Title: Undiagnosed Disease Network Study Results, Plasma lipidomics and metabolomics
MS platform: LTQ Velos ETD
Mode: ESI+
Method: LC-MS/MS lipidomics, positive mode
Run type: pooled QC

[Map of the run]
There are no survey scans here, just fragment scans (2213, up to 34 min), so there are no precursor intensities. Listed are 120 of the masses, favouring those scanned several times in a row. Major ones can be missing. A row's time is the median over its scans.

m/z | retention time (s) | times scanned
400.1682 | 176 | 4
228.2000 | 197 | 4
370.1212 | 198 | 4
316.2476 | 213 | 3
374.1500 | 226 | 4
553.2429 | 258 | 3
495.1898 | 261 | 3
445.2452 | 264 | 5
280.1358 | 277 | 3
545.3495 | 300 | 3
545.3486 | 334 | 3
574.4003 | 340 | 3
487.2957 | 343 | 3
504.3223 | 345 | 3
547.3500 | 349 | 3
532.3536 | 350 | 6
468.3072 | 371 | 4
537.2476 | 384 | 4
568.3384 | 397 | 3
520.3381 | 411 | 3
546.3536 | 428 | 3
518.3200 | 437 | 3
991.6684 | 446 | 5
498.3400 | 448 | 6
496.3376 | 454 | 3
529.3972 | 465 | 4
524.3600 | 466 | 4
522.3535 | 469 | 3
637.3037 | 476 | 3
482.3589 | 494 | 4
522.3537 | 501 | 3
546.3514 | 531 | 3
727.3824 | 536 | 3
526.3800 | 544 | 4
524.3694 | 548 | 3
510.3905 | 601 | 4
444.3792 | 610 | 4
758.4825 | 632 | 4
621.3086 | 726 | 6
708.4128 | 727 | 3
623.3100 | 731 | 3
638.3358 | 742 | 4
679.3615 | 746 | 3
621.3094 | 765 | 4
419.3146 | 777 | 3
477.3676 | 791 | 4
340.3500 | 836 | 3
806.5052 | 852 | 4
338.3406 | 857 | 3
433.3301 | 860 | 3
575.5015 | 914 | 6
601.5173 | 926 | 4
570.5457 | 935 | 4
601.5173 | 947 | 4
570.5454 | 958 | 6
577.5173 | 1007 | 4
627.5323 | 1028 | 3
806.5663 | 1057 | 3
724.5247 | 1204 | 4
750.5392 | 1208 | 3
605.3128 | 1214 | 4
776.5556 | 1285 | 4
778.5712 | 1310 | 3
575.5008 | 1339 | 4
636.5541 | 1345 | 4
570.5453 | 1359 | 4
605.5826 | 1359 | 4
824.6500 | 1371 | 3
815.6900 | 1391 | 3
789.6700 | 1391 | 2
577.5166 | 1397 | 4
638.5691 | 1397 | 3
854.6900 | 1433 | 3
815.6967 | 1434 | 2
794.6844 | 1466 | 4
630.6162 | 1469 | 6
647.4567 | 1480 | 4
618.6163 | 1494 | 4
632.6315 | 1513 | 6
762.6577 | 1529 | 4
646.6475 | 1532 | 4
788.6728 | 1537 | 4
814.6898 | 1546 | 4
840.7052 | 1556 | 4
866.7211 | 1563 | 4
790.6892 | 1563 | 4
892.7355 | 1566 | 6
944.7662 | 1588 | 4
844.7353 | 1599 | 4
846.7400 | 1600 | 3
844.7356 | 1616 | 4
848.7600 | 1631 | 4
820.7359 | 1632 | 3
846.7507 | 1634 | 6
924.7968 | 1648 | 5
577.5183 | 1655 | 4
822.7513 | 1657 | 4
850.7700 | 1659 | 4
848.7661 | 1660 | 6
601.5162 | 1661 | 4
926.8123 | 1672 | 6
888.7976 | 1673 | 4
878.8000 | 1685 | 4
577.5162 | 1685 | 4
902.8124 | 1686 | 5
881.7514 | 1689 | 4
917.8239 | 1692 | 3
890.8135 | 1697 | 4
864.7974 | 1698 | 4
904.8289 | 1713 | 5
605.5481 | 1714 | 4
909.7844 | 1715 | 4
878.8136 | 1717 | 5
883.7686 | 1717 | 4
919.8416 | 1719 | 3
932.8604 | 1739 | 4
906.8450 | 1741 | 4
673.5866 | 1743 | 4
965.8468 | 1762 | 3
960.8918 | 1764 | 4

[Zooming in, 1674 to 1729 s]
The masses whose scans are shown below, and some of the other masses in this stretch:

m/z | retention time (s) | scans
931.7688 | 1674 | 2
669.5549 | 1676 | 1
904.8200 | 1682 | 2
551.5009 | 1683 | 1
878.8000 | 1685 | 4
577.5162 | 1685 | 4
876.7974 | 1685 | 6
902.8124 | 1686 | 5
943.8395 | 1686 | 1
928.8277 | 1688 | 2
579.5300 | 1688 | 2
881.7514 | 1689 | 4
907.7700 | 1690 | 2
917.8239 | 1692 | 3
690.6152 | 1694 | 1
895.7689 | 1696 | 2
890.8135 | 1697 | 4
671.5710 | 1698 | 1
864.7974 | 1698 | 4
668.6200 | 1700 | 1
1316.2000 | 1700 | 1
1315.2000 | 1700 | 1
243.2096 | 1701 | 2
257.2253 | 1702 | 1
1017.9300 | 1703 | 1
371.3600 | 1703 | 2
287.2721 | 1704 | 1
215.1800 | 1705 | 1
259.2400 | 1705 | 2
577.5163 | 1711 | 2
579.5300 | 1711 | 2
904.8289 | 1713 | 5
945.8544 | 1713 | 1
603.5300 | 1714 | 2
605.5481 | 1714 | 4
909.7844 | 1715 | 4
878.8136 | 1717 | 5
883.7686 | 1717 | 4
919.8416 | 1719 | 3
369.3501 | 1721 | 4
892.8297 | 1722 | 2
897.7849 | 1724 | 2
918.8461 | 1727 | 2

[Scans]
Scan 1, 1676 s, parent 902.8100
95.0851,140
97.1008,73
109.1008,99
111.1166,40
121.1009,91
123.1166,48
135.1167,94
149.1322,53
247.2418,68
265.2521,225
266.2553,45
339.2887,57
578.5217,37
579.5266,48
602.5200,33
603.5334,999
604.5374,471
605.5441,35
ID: [M+NH4]+ of TG 54:3, C57H104O6 (rule-based lipid annotation).
Peak assignments: 603.5334 C39H71O4+ | 339.2887 C21H39O3+ | 265.2521 C18H33O+ | 247.2418 C18H31+ | 149.1322 C11H17+ | 135.1167 C10H15+ | 123.1166 C9H15+ | 121.1009 C9H13+ | 111.1166 C8H15+ | 109.1008 C8H13+ | 97.1008 C7H13+ | 95.0851 C7H11+

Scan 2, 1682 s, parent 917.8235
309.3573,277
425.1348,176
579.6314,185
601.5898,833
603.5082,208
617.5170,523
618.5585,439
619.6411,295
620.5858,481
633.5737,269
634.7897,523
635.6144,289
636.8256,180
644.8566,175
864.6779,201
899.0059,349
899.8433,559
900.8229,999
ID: Ion formula probably C57H109N2O6+. A better scan would help confirm this.

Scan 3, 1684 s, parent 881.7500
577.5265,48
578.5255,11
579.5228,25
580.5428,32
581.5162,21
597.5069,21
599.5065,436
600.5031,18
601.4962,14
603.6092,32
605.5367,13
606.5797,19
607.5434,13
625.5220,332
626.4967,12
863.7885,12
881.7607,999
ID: Ion formula C55H102NaO6+; adduct and structure open. A better scan would help confirm this.

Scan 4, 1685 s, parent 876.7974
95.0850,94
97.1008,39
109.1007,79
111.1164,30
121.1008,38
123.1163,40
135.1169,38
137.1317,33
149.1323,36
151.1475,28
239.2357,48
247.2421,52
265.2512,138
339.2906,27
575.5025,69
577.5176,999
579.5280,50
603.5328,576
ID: Lipid: TG 52:2 (C55H102O6, [M+NH4]+).
Peak assignments: 603.5328 C39H71O4+ | 577.5176 C37H69O4+ | 575.5025 C37H67O4+ | 265.2512 C18H33O+ | 247.2421 C18H31+ | 239.2357 C16H31O+ | 109.1007 C8H13+ | 95.0850 C7H11+

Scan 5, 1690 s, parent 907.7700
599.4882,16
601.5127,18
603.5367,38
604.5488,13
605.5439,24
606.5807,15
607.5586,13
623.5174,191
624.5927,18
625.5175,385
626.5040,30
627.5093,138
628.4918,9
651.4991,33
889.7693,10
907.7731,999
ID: This mass peaks at the same time as that of scan 1, and the two masses fit one molecule, C57H104O6, as [M+NH4]+ there and [M+Na]+ here. That would make the ion C57H104NaO6+.
Peak assignments: 907.7731 C57H104NaO6+ precursor | 605.5439 C37H74NaO4+ | 601.5127 C37H70NaO4+

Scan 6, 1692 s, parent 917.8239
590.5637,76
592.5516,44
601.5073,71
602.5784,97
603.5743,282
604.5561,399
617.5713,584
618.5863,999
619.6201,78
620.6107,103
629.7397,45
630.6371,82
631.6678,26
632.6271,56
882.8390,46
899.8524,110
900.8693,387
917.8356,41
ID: Ion formula probably C57H109N2O6+. Another ion of the same compound would help confirm this.

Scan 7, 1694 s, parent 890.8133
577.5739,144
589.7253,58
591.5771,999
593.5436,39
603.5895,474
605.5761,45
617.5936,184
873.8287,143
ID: Ion formula C56H108NO6+; adduct and structure open. A better scan would help confirm this.

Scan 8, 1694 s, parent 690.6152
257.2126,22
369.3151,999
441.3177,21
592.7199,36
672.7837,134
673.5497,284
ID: Probably CE 20:4, C47H76O2, as [M+NH4]+. A better scan would help confirm this. Confidence 0.75.
Peak assignments: 369.3151 C26H41O+

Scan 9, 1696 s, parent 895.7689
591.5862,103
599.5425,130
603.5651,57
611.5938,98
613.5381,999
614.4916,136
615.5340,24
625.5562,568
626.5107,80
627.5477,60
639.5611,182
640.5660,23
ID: C56H104NaO6+; most likely C56H104O6 as [M+Na]+. No structure assigned. Confidence 0.92. Class: Glycerolipids. A better scan would help confirm this.
Peak assignments: 625.5562 C42H73O3+ | 613.5381 C37H73O6+ | 611.5938 C39H79O4+ | 603.5651 C38H76NaO3+ | 591.5862 C43H75+

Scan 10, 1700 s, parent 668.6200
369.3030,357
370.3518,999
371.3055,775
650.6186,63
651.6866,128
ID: Ion formula probably C41H82NO5+. A better scan would help confirm this.

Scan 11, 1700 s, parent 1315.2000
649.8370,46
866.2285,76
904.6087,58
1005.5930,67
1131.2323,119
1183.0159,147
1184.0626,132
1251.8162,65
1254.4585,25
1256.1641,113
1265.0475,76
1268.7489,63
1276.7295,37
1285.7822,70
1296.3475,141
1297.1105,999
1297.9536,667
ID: Ion formula C90H156NO4+; adduct and structure open. Another ion of the same compound would help confirm this.

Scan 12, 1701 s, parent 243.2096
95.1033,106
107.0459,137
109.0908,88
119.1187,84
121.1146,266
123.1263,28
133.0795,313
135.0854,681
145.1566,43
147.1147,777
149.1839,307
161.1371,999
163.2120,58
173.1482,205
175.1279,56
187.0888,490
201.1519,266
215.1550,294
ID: Ion formula C18H27+; adduct and structure open. A better scan would help confirm this. Some main peaks are unassigned, so the spectrum may be mixed.

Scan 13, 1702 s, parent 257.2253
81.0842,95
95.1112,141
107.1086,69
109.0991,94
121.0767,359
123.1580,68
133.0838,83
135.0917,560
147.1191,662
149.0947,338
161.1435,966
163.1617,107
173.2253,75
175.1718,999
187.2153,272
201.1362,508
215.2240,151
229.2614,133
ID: Ion formula C19H29+; adduct and structure open. A better scan would help confirm this. Some main peaks are unassigned, so the spectrum may be mixed.

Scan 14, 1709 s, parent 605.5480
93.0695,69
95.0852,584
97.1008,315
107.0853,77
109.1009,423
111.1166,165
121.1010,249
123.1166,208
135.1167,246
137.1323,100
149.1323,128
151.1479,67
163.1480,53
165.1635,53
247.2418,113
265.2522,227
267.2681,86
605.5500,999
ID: Ion formula C39H73O4+; adduct and structure open. Confidence 0.96.
Peak assignments: 605.5500 C39H73O4+ precursor | 267.2681 C18H35O+ | 265.2522 C18H33O+ | 247.2418 C18H31+ | 165.1635 C12H21+ | 163.1480 C12H19+ | 151.1479 C11H19+ | 149.1323 C11H17+ | 137.1323 C10H17+ | 135.1167 C10H15+ | 123.1166 C9H15+ | 121.1010 C9H13+ | 111.1166 C8H15+ | 109.1009 C8H13+ | 107.0853 C8H11+ | 97.1008 C7H13+ | 95.0852 C7H11+ | 93.0695 C7H9+

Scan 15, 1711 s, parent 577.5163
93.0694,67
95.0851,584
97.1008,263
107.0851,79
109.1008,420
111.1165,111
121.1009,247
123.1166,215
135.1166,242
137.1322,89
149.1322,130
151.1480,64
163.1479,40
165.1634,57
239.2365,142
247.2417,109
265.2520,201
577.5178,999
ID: Ion formula C37H69O4+; adduct and structure open. Confidence 1.00.
Peak assignments: 577.5178 C37H69O4+ precursor | 265.2520 C18H33O+ | 247.2417 C18H31+ | 239.2365 C16H31O+ | 165.1634 C12H21+ | 163.1479 C12H19+ | 151.1480 C11H19+ | 149.1322 C11H17+ | 137.1322 C10H17+ | 135.1166 C10H15+ | 123.1166 C9H15+ | 121.1009 C9H13+ | 111.1165 C8H15+ | 109.1008 C8H13+ | 107.0851 C8H11+ | 97.1008 C7H13+ | 95.0851 C7H11+ | 93.0694 C7H9+

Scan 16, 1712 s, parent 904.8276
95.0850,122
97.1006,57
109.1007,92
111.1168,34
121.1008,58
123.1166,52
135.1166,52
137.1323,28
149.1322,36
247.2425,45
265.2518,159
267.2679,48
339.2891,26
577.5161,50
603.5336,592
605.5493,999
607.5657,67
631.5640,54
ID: triacylglycerol; TG 54:2; C57H106O6; [M+NH4]+.
Peak assignments: 631.5640 C41H75O4+ | 607.5657 C39H75O4+ | 605.5493 C39H73O4+ | 603.5336 C39H71O4+ | 577.5161 C37H69O4+ | 267.2679 C18H35O+ | 265.2518 C18H33O+ | 247.2425 C18H31+ | 135.1166 C10H15+ | 123.1166 C9H15+ | 121.1008 C9H13+ | 109.1007 C8H13+ | 97.1006 C7H13+ | 95.0850 C7H11+

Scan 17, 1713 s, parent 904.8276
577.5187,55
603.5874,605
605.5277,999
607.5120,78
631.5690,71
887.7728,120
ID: Ion formula probably C57H110NO6+. Some main peaks are unassigned, so the spectrum may be mixed.

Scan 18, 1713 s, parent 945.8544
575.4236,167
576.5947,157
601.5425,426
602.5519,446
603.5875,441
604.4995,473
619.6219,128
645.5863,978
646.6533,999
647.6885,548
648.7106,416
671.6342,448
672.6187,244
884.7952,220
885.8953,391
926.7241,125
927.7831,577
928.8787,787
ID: Ion formula C59H113N2O6+; adduct and structure open. Another ion of the same compound would help confirm this.

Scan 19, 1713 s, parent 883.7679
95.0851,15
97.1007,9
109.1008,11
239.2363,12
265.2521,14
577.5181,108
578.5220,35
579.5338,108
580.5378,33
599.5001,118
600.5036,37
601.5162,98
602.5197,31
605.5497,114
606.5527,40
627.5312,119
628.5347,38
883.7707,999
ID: C55H104NaO6+; most likely C55H104O6 as [M+Na]+. No structure assigned. Confidence 0.99.
Peak assignments: 883.7707 C55H104NaO6+ precursor | 627.5312 C39H72NaO4+ | 605.5497 C39H73O4+ | 599.5001 C37H68NaO4+ | 579.5338 C37H71O4+ | 577.5181 C37H69O4+ | 265.2521 C18H33O+ | 239.2363 C16H31O+ | 109.1008 C8H13+ | 97.1007 C7H13+ | 95.0851 C7H11+

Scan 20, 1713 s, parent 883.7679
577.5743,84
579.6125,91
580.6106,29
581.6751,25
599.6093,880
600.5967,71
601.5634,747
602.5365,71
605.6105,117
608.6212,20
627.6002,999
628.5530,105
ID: Ion formula C55H104NaO6+; adduct and structure open. A better scan would help confirm this.

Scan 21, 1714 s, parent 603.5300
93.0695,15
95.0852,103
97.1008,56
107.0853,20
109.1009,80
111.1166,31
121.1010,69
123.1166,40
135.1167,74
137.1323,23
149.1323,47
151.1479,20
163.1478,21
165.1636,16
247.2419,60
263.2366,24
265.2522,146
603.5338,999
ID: Ion formula C39H71O4+; adduct and structure open. Confidence 1.00.
Peak assignments: 603.5338 C39H71O4+ precursor | 265.2522 C18H33O+ | 263.2366 C18H31O+ | 247.2419 C18H31+ | 165.1636 C12H21+ | 163.1478 C12H19+ | 151.1479 C11H19+ | 149.1323 C11H17+ | 137.1323 C10H17+ | 135.1167 C10H15+ | 123.1166 C9H15+ | 121.1010 C9H13+ | 111.1166 C8H15+ | 109.1009 C8H13+ | 107.0853 C8H11+ | 97.1008 C7H13+ | 95.0852 C7H11+ | 93.0695 C7H9+

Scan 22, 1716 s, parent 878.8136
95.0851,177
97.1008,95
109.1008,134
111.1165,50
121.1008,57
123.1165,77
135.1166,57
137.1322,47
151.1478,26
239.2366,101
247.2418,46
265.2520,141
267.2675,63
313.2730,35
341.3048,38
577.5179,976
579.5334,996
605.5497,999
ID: Elutes with scan 19, and the two masses fit one molecule, C55H104O6, as [M+Na]+ there and [M+NH4]+ here. triacylglycerol; TG 52:1; C55H104O6; [M+NH4]+. Only the total of carbons and double bonds is known.
Peak assignments: 605.5497 C39H73O4+ | 579.5334 C37H71O4+ | 577.5179 C37H69O4+ | 267.2675 C18H35O+ | 265.2520 C18H33O+ | 247.2418 C18H31+ | 239.2366 C16H31O+ | 137.1322 C10H17+ | 135.1166 C10H15+ | 123.1165 C9H15+ | 121.1008 C9H13+ | 111.1165 C8H15+ | 109.1008 C8H13+ | 97.1008 C7H13+ | 95.0851 C7H11+

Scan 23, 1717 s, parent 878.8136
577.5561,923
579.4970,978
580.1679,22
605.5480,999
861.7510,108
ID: Comes out with scan 19, and the two masses fit one molecule, C55H104O6, as [M+Na]+ there and [M+NH4]+ here. The ion is then C55H108NO6+.
Peak assignments: 605.5480 C39H73O4+ | 579.4970 C36H67O5+ | 577.5561 C38H73O3+

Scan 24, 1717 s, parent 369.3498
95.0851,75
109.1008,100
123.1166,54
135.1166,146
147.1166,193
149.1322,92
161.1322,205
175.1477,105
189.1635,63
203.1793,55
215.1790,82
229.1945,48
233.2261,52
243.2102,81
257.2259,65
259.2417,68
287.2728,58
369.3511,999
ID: Ion formula C27H45+; adduct and structure open. Confidence 1.00.
Peak assignments: 369.3511 C27H45+ precursor | 287.2728 C21H35+ (C6H10 lost) | 259.2417 C19H31+ (C8H14 lost) | 257.2259 C19H29+ (C8H16 lost) | 243.2102 C18H27+ (C9H18 lost) | 233.2261 C17H29+ (C10H16 lost) | 229.1945 C17H25+ (C10H20 lost) | 215.1790 C16H23+ (C11H22 lost) | 203.1793 C15H23+ (C12H22 lost) | 189.1635 C14H21+ (C13H24 lost) | 175.1477 C13H19+ (C14H26 lost) | 161.1322 C12H17+ | 149.1322 C11H17+ | 147.1166 C11H15+ | 135.1166 C10H15+ | 123.1166 C9H15+ | 109.1008 C8H13+ | 95.0851 C7H11+

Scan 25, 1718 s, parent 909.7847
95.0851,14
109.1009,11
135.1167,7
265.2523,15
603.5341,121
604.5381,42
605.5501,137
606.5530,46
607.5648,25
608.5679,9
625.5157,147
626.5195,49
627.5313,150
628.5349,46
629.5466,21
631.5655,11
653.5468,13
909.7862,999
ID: Comes out with scan 16, and the two masses fit one molecule, C57H106O6, as [M+NH4]+ there and [M+Na]+ here. That would make the ion C57H106NaO6+.
Peak assignments: 909.7862 C57H106NaO6+ precursor | 653.5468 C41H74NaO4+ | 631.5655 C41H75O4+ | 625.5157 C39H70NaO4+ | 605.5501 C39H73O4+ | 603.5341 C39H71O4+ | 265.2523 C18H33O+ | 135.1167 C10H15+ | 109.1009 C8H13+ | 95.0851 C7H11+

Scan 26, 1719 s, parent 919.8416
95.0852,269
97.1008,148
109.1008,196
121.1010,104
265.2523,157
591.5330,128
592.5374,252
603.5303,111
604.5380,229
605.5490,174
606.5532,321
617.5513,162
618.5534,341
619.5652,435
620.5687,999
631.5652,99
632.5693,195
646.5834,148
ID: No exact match. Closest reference: TG 53:2 ([M+NH4]+ 890.8171), shifted by +29.0265 (+CH3N). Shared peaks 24, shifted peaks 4. Formula C57H107NO6, [M+NH4]+. Treat the relationship as a lead only.
Peak assignments: 631.5652 C41H75O4+ | 619.5652 C40H75O4+ | 617.5513 C40H73O4+ | 605.5490 C39H73O4+ | 603.5303 C34H71N2O6+ | 591.5330 C38H71O4+ | 265.2523 C18H33O+ | 121.1010 C9H13+ | 109.1008 C8H13+ | 97.1008 C7H13+ | 95.0852 C7H11+

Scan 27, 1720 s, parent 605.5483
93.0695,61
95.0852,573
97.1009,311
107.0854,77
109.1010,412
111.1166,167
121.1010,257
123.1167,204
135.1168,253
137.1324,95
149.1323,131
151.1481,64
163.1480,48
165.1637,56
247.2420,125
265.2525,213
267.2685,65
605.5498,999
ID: Ion formula C39H73O4+; adduct and structure open. Confidence 0.96. Class: Glycerolipids.
Peak assignments: 605.5498 C39H73O4+ precursor | 267.2685 C18H35O+ | 265.2525 C18H33O+ | 247.2420 C18H31+ | 165.1637 C12H21+ | 163.1480 C12H19+ | 151.1481 C11H19+ | 149.1323 C11H17+ | 137.1324 C10H17+ | 135.1168 C10H15+ | 123.1167 C9H15+ | 121.1010 C9H13+ | 111.1166 C8H15+ | 109.1010 C8H13+ | 107.0854 C8H11+ | 97.1009 C7H13+ | 95.0852 C7H11+ | 93.0695 C7H9+

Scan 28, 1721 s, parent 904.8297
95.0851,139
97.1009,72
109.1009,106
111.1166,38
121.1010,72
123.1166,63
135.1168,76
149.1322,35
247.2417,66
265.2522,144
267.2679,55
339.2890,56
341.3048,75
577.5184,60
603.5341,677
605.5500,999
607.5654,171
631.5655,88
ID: triacylglycerol; TG 54:2; C57H106O6; [M+NH4]+.
Peak assignments: 631.5655 C41H75O4+ | 607.5654 C39H75O4+ | 605.5500 C39H73O4+ | 603.5341 C39H71O4+ | 577.5184 C37H69O4+ | 341.3048 C21H41O3+ | 339.2890 C21H39O3+ | 267.2679 C18H35O+ | 265.2522 C18H33O+ | 247.2417 C18H31+ | 135.1168 C10H15+ | 123.1166 C9H15+ | 121.1010 C9H13+ | 109.1009 C8H13+ | 97.1009 C7H13+ | 95.0851 C7H11+

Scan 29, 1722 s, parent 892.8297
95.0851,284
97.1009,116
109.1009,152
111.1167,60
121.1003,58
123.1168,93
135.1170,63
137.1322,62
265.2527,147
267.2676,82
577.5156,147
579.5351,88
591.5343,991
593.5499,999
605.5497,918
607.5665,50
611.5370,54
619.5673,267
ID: Lipid: TG 53:1 (C56H106O6, [M+NH4]+).
Peak assignments: 619.5673 C40H75O4+ | 607.5665 C39H75O4+ | 605.5497 C39H73O4+ | 593.5499 C38H73O4+ | 591.5343 C38H71O4+ | 579.5351 C37H71O4+ | 577.5156 C37H69O4+ | 267.2676 C18H35O+ | 265.2527 C18H33O+ | 137.1322 C10H17+ | 135.1170 C10H15+ | 123.1168 C9H15+ | 121.1003 C9H13+ | 111.1167 C8H15+ | 109.1009 C8H13+ | 97.1009 C7H13+ | 95.0851 C7H11+

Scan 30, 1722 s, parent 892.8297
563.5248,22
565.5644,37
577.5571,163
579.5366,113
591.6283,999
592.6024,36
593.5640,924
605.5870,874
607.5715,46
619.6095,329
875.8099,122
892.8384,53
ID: Ion formula probably C56H110NO6+. A better scan would help confirm this. Confidence 0.69.
Peak assignments: 892.8384 C56H110NO6+ precursor | 605.5870 C40H77O3+

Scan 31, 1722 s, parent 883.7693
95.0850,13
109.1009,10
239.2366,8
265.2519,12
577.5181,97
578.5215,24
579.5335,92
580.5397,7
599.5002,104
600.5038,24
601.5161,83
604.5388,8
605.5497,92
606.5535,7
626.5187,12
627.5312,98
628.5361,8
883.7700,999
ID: Elutes with scan 22, and together they fit one molecule, C55H104O6, as [M+NH4]+ there and [M+Na]+ here. That would make the ion C55H104NaO6+.
Peak assignments: 883.7700 C55H104NaO6+ precursor | 627.5312 C39H72NaO4+ | 605.5497 C39H73O4+ | 599.5002 C37H68NaO4+ | 577.5181 C37H69O4+ | 265.2519 C18H33O+ | 239.2366 C16H31O+ | 109.1009 C8H13+ | 95.0850 C7H11+

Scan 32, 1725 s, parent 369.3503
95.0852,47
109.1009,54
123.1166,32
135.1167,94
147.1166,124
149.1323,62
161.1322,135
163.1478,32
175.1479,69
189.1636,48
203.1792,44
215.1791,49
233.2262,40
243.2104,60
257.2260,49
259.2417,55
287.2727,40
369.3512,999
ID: Ion formula C27H45+; adduct and structure open. Confidence 1.00. Class: Steroids and steroid derivatives.
Peak assignments: 369.3512 C27H45+ precursor | 287.2727 C21H35+ (C6H10 lost) | 259.2417 C19H31+ (C8H14 lost) | 257.2260 C19H29+ (C8H16 lost) | 243.2104 C18H27+ (C9H18 lost) | 233.2262 C17H29+ (C10H16 lost) | 215.1791 C16H23+ (C11H22 lost) | 203.1792 C15H23+ (C12H22 lost) | 189.1636 C14H21+ (C13H24 lost) | 175.1479 C13H19+ (C14H26 lost) | 163.1478 C12H19+ | 161.1322 C12H17+ | 149.1323 C11H17+ | 147.1166 C11H15+ | 135.1167 C10H15+ | 123.1166 C9H15+ | 109.1009 C8H13+ | 95.0852 C7H11+

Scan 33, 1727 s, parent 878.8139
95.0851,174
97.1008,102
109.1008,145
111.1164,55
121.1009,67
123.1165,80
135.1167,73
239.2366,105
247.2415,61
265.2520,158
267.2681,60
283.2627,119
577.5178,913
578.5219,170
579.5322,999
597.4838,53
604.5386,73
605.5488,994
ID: This mass peaks at the same time as that of scan 19, and together they fit one molecule, C55H104O6, as [M+Na]+ there and [M+NH4]+ here. triacylglycerol; TG 52:1; C55H104O6; [M+NH4]+. Only the total of carbons and double bonds is known.
Peak assignments: 605.5488 C39H73O4+ | 579.5322 C37H71O4+ | 577.5178 C37H69O4+ | 283.2627 C18H35O2+ | 267.2681 C18H35O+ | 265.2520 C18H33O+ | 247.2415 C18H31+ | 239.2366 C16H31O+ | 135.1167 C10H15+ | 123.1165 C9H15+ | 121.1009 C9H13+ | 111.1164 C8H15+ | 109.1008 C8H13+ | 97.1008 C7H13+ | 95.0851 C7H11+

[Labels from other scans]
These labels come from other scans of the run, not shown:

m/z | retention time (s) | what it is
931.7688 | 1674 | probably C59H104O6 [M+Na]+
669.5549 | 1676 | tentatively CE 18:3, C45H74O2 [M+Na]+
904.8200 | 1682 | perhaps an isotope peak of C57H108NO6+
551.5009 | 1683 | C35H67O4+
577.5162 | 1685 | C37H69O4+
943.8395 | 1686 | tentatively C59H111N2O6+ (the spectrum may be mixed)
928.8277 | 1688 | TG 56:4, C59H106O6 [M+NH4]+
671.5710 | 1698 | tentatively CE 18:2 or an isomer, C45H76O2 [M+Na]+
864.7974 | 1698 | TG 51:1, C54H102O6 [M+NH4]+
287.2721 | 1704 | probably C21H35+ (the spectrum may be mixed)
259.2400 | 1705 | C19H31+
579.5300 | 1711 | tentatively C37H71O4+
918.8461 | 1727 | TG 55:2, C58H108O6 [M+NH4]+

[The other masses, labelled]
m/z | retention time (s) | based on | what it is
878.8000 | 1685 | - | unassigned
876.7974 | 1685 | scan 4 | TG 52:2, C55H102O6 [M+NH4]+
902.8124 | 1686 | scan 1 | TG 54:3, C57H104O6 [M+NH4]+
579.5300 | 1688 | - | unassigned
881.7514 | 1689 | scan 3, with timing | probably [M+Na]+ of the molecule that gives 876.7974 (TG 52:2)
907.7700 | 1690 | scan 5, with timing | probably [M+Na]+ of the molecule that gives 902.8124 (TG 54:3)
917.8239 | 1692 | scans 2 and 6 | tentatively C57H109N2O6+
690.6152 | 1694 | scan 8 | likely CE 20:4, C47H76O2 [M+NH4]+
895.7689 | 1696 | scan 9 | probably C56H104O6 [M+Na]+
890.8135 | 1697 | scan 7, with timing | probably [M+NH4]+ of the molecule that gives 895.7689 (C56H104O6)
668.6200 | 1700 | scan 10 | tentatively C41H82NO5+
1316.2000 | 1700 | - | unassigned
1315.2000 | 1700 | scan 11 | probably C90H156NO4+
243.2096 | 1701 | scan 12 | probably C18H27+ (the spectrum may be mixed)
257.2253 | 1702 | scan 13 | probably C19H29+ (the spectrum may be mixed)
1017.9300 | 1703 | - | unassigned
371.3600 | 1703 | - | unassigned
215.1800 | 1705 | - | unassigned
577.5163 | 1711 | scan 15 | C37H69O4+
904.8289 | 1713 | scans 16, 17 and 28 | TG 54:2, C57H106O6 [M+NH4]+
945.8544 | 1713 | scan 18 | probably C59H113N2O6+
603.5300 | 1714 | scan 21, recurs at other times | C39H71O4+ (perhaps background, or a peak's tail)
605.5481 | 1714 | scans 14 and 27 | C39H73O4+
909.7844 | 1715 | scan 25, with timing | probably [M+Na]+ of the molecule that gives 904.8289 (TG 54:2)
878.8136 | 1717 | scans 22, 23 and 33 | TG 52:1, C55H104O6 [M+NH4]+
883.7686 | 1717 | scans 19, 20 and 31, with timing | probably [M+Na]+ of the molecule that gives 878.8136 (TG 52:1)
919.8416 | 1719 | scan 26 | probably C57H107NO6 [M+NH4]+
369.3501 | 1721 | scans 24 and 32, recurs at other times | C27H45+ (perhaps background, or a peak's tail)
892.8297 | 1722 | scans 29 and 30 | TG 53:1, C56H106O6 [M+NH4]+
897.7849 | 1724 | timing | probably [M+Na]+ of the molecule that gives 892.8297 (TG 53:1)

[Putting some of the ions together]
- At 1685 s, 2 masses probably come from one molecule, TG 52:2 (C55H102O6): 876.7974 [M+NH4]+ and 881.7514 [M+Na]+.
- At 1686 s, 2 masses probably come from one molecule, TG 54:3 (C57H104O6): 902.8124 [M+NH4]+ and 907.7700 [M+Na]+.
- At 1696 s, 2 masses probably come from one molecule, C56H104O6: 895.7689 [M+Na]+ and 890.8135 [M+NH4]+.
- At 1713 s, 2 masses probably come from one molecule, TG 54:2 (C57H106O6): 904.8289 [M+NH4]+ and 909.7844 [M+Na]+.
- At 1717 s, 2 masses probably come from one molecule, TG 52:1 (C55H104O6): 878.8136 [M+NH4]+ and 883.7686 [M+Na]+.
- At 1722 s, 2 masses probably come from one molecule, TG 53:1 (C56H106O6): 892.8297 [M+NH4]+ and 897.7849 [M+Na]+.